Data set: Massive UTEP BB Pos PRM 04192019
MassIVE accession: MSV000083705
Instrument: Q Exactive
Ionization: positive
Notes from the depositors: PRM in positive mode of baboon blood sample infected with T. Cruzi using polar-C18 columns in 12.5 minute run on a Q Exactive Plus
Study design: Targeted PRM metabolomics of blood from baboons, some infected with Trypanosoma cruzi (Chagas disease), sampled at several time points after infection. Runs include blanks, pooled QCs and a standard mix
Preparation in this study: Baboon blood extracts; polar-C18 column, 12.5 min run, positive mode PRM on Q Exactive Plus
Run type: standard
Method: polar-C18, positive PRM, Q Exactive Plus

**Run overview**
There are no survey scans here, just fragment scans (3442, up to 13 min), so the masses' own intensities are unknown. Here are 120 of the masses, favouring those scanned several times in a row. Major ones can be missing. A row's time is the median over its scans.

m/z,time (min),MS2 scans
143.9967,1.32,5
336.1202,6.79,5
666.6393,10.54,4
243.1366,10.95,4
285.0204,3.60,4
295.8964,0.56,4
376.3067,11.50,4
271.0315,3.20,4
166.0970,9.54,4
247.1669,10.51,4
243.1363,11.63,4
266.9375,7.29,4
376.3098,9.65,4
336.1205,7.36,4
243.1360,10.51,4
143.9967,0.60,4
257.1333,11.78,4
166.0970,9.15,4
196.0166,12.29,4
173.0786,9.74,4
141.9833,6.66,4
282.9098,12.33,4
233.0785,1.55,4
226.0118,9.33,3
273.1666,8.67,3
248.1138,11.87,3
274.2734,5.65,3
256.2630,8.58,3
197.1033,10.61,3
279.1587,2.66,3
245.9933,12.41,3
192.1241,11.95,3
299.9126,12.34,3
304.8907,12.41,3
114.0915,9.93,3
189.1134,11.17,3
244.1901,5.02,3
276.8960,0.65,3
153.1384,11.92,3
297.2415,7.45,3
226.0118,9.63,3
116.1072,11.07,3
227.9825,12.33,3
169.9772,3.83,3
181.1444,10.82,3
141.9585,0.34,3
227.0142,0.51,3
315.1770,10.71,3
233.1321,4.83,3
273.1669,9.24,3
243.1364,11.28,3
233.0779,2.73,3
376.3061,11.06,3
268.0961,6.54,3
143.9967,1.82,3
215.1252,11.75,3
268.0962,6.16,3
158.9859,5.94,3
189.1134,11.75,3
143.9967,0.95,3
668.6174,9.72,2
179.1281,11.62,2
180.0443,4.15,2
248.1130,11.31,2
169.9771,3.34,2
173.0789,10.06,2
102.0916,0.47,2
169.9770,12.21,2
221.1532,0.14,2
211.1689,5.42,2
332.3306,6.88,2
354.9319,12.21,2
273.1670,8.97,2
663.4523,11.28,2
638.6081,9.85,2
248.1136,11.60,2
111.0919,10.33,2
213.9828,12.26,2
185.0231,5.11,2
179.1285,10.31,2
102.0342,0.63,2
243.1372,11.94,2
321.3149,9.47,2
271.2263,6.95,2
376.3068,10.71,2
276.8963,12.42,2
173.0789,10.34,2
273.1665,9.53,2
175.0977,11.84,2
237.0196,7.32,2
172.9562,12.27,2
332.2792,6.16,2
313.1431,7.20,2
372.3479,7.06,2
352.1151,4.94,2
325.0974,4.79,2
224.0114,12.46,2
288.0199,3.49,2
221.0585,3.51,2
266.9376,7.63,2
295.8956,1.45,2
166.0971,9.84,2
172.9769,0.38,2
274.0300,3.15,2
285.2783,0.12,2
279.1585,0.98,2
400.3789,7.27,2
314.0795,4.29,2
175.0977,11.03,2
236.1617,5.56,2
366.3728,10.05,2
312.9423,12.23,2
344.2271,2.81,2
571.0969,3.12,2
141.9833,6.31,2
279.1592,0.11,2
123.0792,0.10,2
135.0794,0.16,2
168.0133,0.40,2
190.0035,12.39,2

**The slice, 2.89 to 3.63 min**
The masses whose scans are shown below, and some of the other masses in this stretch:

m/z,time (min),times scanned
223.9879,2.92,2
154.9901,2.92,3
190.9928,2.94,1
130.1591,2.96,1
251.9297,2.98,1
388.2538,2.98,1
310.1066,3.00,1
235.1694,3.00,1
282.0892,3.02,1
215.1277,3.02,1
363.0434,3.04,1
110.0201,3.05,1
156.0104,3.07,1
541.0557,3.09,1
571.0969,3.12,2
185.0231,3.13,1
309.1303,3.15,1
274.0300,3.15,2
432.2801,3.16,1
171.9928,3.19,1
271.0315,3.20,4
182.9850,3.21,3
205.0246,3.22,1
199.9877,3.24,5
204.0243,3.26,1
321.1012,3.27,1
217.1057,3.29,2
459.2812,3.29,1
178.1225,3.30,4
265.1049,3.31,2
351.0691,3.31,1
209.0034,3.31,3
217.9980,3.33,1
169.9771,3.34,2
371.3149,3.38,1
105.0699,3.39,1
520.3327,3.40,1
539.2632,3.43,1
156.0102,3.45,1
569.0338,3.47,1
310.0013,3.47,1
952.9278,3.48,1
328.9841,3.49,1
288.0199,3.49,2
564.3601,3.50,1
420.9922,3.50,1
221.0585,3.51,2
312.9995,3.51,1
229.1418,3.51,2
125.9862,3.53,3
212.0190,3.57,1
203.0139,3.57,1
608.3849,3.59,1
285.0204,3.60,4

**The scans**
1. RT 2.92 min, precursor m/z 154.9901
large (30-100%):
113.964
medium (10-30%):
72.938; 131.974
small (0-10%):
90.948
Likely inorganic or metal-containing ion. Confidence 0.80.

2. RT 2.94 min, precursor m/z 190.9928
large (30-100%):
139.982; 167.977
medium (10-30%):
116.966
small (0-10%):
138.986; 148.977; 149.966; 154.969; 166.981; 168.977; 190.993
Likely inorganic or metal-containing ion. Confidence 0.80.

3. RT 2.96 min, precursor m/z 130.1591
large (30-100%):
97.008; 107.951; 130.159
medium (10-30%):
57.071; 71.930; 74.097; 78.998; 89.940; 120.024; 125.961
Best ion formula, uncertain: C8H20N+. Some main peaks are unassigned, so the spectrum may be mixed.

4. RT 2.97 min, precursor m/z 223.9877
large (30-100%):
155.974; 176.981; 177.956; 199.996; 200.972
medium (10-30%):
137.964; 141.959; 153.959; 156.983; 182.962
Likely inorganic or metal-containing ion. Confidence 0.80.

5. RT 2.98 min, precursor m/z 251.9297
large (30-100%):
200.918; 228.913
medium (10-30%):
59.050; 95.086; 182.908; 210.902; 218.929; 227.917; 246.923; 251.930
Likely inorganic or metal-containing ion. Confidence 0.80.

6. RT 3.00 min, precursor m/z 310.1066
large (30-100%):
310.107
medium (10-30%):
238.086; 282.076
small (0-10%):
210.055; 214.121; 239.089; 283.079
Best ion formula, uncertain: C18H16NO4+. Confidence 0.58.
Peak formulas, by exact mass:
- 310.107 precursor
- 282.076 C16H12NO4+
- 238.086 C15H12NO2+

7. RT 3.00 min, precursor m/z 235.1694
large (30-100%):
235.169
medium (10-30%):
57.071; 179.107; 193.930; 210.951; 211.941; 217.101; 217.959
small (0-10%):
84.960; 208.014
Ion C15H23O2+, likely [M+H]+ of C15H22O2; structure open.

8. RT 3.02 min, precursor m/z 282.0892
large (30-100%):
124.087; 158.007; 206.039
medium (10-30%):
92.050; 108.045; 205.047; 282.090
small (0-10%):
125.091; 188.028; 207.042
Fragments with one fitting formula: 124.087 C6H10N3+, 108.045 C6H6NO+, 92.050 C6H6N+. Formula: undetermined. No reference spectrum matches.

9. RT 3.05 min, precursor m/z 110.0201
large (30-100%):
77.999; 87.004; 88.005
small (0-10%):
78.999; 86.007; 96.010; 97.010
Likely inorganic or metal-containing ion. A better scan would help confirm this. Confidence 0.89.

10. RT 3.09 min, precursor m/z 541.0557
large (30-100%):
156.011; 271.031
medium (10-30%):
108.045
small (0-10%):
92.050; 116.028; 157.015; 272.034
The ion at 271.031 would be the monomer if this is a proton-bound dimer. Fragments with one fitting formula: 108.045 C6H6NO+, 92.050 C6H6N+. Formula: undetermined. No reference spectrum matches.

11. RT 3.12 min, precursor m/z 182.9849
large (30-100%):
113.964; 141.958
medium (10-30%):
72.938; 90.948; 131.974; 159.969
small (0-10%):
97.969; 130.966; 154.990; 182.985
Likely inorganic or metal-containing ion. Confidence 0.80.

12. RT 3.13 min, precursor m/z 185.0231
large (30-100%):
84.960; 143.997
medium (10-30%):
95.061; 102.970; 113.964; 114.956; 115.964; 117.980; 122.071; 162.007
Formula: undetermined. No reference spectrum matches.

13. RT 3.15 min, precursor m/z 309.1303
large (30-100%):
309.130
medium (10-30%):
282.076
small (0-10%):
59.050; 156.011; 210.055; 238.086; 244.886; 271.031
Best ion formula, uncertain: C14H22NaO6+. Another ion of the same compound would help confirm this.

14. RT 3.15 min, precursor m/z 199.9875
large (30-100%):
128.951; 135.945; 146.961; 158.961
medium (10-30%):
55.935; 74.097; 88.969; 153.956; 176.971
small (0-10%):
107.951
Likely inorganic or metal-containing ion. Confidence 0.80.

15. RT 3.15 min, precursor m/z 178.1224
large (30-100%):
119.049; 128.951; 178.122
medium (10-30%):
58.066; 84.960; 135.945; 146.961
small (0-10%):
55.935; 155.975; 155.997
Composition C11H16NO+; not identified further. A better scan would help confirm this.

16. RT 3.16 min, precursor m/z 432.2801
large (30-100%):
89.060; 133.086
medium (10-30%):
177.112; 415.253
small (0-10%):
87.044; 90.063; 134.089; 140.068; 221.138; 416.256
[M+NH4]+ of C18H38O10, probably Nonaethylene glycol, OCCOCCOCCOCCOCCOCCOCCOCCOCCO. Confidence 0.88. Class: Organooxygen compounds.
Peak formulas, by exact mass:
- 415.253 C18H39O10+
- 177.112 C8H17O4+
- 133.086 C6H13O3+
- 89.060 C4H9O2+
- 87.044 C4H7O2+
Chance of each structure for C18H38O10 [M+NH4]+:
- 0.88 Nonaethylene glycol, OCCOCCOCCOCCOCCOCCOCCOCCOCCO
- 0.12 something else

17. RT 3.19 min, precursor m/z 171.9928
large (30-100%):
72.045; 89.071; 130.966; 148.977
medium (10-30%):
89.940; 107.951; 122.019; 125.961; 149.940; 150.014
Likely inorganic or metal-containing ion. Confidence 0.80.

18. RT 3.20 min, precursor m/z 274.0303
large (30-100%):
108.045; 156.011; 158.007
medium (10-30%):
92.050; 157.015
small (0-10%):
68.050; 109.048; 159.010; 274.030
Fragments with one fitting formula: 92.050 C6H6N+, 68.050 C4H6N+. Formula: undetermined. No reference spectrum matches.

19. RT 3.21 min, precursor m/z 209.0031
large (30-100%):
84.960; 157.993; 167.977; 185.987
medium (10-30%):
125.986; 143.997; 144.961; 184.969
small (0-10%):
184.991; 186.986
Likely inorganic or metal-containing ion. Confidence 0.80.

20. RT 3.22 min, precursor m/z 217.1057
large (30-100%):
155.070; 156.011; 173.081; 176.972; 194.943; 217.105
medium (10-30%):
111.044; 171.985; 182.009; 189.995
Fragments with one fitting formula: 111.044 C6H7O2+. Formula: undetermined. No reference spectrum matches.

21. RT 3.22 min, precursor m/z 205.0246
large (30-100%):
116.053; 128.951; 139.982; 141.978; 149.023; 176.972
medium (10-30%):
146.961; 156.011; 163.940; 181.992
Formula: undetermined. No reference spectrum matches.

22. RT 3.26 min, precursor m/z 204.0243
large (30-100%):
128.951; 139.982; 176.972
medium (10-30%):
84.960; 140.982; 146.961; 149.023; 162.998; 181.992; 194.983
Formula: undetermined. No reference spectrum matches.

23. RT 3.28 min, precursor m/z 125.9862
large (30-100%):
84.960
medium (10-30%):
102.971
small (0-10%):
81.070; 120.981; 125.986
Likely calcium adduct ion: CaC3H4NO2+. Confidence 0.65.

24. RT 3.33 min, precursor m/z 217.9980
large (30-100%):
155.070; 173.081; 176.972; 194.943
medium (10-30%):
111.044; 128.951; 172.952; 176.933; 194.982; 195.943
Likely inorganic or metal-containing ion. Confidence 0.80.

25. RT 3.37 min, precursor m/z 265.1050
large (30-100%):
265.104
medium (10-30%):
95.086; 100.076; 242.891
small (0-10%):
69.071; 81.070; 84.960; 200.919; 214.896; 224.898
Ion C12H18NaO5+, likely [M+Na]+ of C12H18O5; structure open.

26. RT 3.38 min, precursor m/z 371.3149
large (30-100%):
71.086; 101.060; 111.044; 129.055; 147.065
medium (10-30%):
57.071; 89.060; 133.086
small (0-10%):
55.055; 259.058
[M+H]+ of C22H42O4. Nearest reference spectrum Di(2-ethylhexyl) adipate, CCCCC(CC)COC(=O)CCCCC(=O)OCC(CC)CCCC; the fit is partial, so an isomer is as likely.
Peak formulas, by exact mass:
- 147.065 C6H11O4+
- 129.055 C6H9O3+
- 111.044 C6H7O2+
- 101.060 C5H9O2+
- 71.086 C5H11+
- 57.071 C4H9+
- 55.055 C4H7+

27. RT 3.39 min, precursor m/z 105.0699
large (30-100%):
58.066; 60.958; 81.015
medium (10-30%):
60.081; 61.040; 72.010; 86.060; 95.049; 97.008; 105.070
Best ion formula, uncertain: C8H9+. The call may need more than this one scan. Some main peaks are unassigned, so the spectrum may be mixed.

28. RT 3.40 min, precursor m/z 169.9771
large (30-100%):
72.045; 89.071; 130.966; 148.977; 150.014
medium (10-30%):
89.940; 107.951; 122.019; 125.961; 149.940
Likely inorganic or metal-containing ion. Confidence 0.80.

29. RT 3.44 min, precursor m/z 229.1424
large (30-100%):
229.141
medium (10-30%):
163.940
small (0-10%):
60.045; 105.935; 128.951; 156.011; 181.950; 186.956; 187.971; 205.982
Formula: undetermined. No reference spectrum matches.

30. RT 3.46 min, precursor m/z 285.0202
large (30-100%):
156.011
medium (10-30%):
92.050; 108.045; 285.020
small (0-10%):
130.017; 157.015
[M+H]+ of C10H9ClN4O2S: Sulfachloropyridazine, Nc1ccc(S(=O)(=O)Nc2ccc(Cl)nn2)cc1. Confidence 0.91.
Peak formulas, by exact mass:
- 285.020 precursor
- 156.011 C6H6NO2S+
- 108.045 C6H6NO+
- 92.050 C6H6N+
Chance of each structure for C10H9ClN4O2S [M+H]+:
- 0.91 Sulfachloropyridazine, Nc1ccc(S(=O)(=O)Nc2ccc(Cl)nn2)cc1
- 0.04 Sulfaclozine, Nc1ccc(S(=O)(=O)Nc2cncc(Cl)n2)cc1
- 0.05 something else

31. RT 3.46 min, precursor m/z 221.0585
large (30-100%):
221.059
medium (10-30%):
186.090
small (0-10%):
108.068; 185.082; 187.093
Ion C10H10ClN4+, likely [M+H]+ of C10H9ClN4; structure open. Confidence 0.98.
Peak formulas, by exact mass:
- 221.059 precursor
- 186.090 C10H10N4+•
- 185.082 C10H9N4+
Chance of each structure for C10H9ClN4 [M+H]+:
- 0.29 4-N-(6-chloropyridazin-3-yl)benzene-1,4-diamine, Nc1ccc(Nc2ccc(Cl)nn2)cc1
- 0.04 4-N-(5-chloropyrimidin-2-yl)benzene-1,4-diamine, Nc1ccc(Nc2ncc(Cl)cn2)cc1
- 0.03 Nc1ccc(Nc2nccc(Cl)n2)cc1 (in silico)
- 0.64 something else

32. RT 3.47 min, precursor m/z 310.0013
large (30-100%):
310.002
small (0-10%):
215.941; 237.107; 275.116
Composition C10H10ClN3NaO3S+; not identified further. Another ion of the same compound would help confirm this.

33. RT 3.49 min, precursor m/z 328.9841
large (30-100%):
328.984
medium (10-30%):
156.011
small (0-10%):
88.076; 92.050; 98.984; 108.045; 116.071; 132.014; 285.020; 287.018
Fragments with one fitting formula: 116.071 C5H10NO2+, 108.045 C6H6NO+, 88.076 C4H10NO+. Formula: undetermined. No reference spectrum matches.

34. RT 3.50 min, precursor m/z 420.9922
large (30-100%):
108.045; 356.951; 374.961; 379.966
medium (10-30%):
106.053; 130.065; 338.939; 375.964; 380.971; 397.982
Fragments with one fitting formula: 130.065 C9H8N+, 108.045 C6H6NO+. Formula: undetermined. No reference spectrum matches.

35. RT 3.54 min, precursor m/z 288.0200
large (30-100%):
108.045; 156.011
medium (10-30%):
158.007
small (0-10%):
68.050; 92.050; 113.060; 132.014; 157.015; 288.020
Tentatively Cc1onc(NS(=O)(=O)c2ccc(N)cc2)c1Cl (C10H10ClN3O3S, [M+H]+). Confidence 0.67.
Peak formulas, by exact mass:
- 288.020 precursor
- 156.011 C6H6NO2S+
- 108.045 C6H6NO+
- 92.050 C6H6N+
- 68.050 C4H6N+
Chance of each structure for C10H10ClN3O3S [M+H]+:
- 0.67 Cc1onc(NS(=O)(=O)c2ccc(N)cc2)c1Cl
- 0.33 something else

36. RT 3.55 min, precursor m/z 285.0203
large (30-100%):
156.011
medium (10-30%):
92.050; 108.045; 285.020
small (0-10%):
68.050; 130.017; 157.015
[M+H]+ of C10H9ClN4O2S: Sulfachloropyridazine, Nc1ccc(S(=O)(=O)Nc2ccc(Cl)nn2)cc1. Confidence 0.91.
Peak formulas, by exact mass:
- 285.020 precursor
- 156.011 C6H6NO2S+
- 108.045 C6H6NO+
- 92.050 C6H6N+
Chance of each structure for C10H9ClN4O2S [M+H]+:
- 0.91 Sulfachloropyridazine, Nc1ccc(S(=O)(=O)Nc2ccc(Cl)nn2)cc1
- 0.04 Sulfaclozine, Nc1ccc(S(=O)(=O)Nc2cncc(Cl)n2)cc1
- 0.05 something else

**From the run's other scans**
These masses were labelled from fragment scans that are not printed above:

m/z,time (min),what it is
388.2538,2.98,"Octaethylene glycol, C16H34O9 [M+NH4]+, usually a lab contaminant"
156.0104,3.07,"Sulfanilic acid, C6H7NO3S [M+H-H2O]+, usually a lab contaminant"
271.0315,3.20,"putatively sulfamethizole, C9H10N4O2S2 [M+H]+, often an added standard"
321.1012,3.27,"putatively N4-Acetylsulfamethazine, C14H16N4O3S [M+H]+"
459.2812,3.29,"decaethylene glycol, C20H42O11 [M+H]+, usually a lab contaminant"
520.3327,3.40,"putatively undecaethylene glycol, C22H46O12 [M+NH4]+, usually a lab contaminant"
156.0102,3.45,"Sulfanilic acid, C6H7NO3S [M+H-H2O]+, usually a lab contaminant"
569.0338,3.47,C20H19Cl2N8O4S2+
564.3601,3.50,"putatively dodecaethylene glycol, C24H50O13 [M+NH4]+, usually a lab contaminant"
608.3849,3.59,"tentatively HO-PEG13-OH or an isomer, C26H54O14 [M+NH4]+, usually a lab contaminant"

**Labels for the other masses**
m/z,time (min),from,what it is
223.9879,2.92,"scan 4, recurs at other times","probably an inorganic or metal-containing ion (perhaps background, or a peak's tail)"
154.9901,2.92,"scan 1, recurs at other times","probably an inorganic or metal-containing ion (perhaps background, or a peak's tail)"
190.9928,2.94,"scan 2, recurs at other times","probably an inorganic or metal-containing ion (perhaps background, or a peak's tail)"
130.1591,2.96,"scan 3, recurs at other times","tentatively C8H20N+ (the spectrum may be mixed) (perhaps background, or a peak's tail)"
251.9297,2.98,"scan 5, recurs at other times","probably an inorganic or metal-containing ion (perhaps background, or a peak's tail)"
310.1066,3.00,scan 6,tentatively C18H16NO4+
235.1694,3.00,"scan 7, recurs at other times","probably C15H22O2 [M+H]+ (perhaps background, or a peak's tail)"
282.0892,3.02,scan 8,unassigned
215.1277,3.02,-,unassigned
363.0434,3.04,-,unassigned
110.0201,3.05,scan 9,probably an inorganic or metal-containing ion
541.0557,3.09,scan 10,unassigned
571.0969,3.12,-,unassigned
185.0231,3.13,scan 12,unassigned
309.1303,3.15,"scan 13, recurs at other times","tentatively C14H22NaO6+ (perhaps background, or a peak's tail)"
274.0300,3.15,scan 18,unassigned
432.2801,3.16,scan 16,"likely Nonaethylene glycol, C18H38O10 [M+NH4]+, usually a lab contaminant"
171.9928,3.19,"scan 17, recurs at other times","probably an inorganic or metal-containing ion (perhaps background, or a peak's tail)"
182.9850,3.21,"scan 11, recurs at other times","probably an inorganic or metal-containing ion (perhaps background, or a peak's tail)"
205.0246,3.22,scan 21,unassigned
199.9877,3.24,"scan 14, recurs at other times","probably an inorganic or metal-containing ion (perhaps background, or a peak's tail)"
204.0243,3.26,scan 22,unassigned
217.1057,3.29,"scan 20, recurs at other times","unassigned (perhaps background, or a peak's tail)"
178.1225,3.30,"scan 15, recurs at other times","probably C11H16NO+ (perhaps background, or a peak's tail)"
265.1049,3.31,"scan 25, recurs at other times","probably C12H18O5 [M+Na]+ (perhaps background, or a peak's tail)"
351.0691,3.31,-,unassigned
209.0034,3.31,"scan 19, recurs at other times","probably an inorganic or metal-containing ion (perhaps background, or a peak's tail)"
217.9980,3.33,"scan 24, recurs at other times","probably an inorganic or metal-containing ion (perhaps background, or a peak's tail)"
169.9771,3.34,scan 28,probably an inorganic or metal-containing ion
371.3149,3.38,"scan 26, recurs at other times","tentatively Di(2-ethylhexyl) adipate or an isomer, C22H42O4 [M+H]+, usually a lab contaminant (perhaps background, or a peak's tail)"
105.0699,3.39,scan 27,tentatively C8H9+ (the spectrum may be mixed)
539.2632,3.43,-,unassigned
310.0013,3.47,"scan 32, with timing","probably [M+Na]+ of the molecule that gives 288.0199 (tentatively Cc1onc(NS(=O)(=O)c2ccc(N)cc2)c1Cl), often an added standard"
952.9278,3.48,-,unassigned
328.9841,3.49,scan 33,unassigned
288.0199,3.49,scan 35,"tentatively Cc1onc(NS(=O)(=O)c2ccc(N)cc2)c1Cl, C10H10ClN3O3S [M+H]+, often an added standard"
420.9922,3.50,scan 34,unassigned
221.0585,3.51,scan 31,probably C10H9ClN4 [M+H]+
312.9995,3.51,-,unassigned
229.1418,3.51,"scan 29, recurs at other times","unassigned (perhaps background, or a peak's tail)"
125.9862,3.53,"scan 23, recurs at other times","probably a calcium adduct ion (perhaps background, or a peak's tail)"
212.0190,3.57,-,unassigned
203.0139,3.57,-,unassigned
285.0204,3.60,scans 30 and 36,"Sulfachloropyridazine, C10H9ClN4O2S [M+H]+, often an added standard"

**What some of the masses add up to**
- At 3.49 min, 2 masses probably come from one molecule, tentatively Cc1onc(NS(=O)(=O)c2ccc(N)cc2)c1Cl (C10H10ClN3O3S), often an added standard: 288.0199 [M+H]+ and 310.0013 [M+Na]+.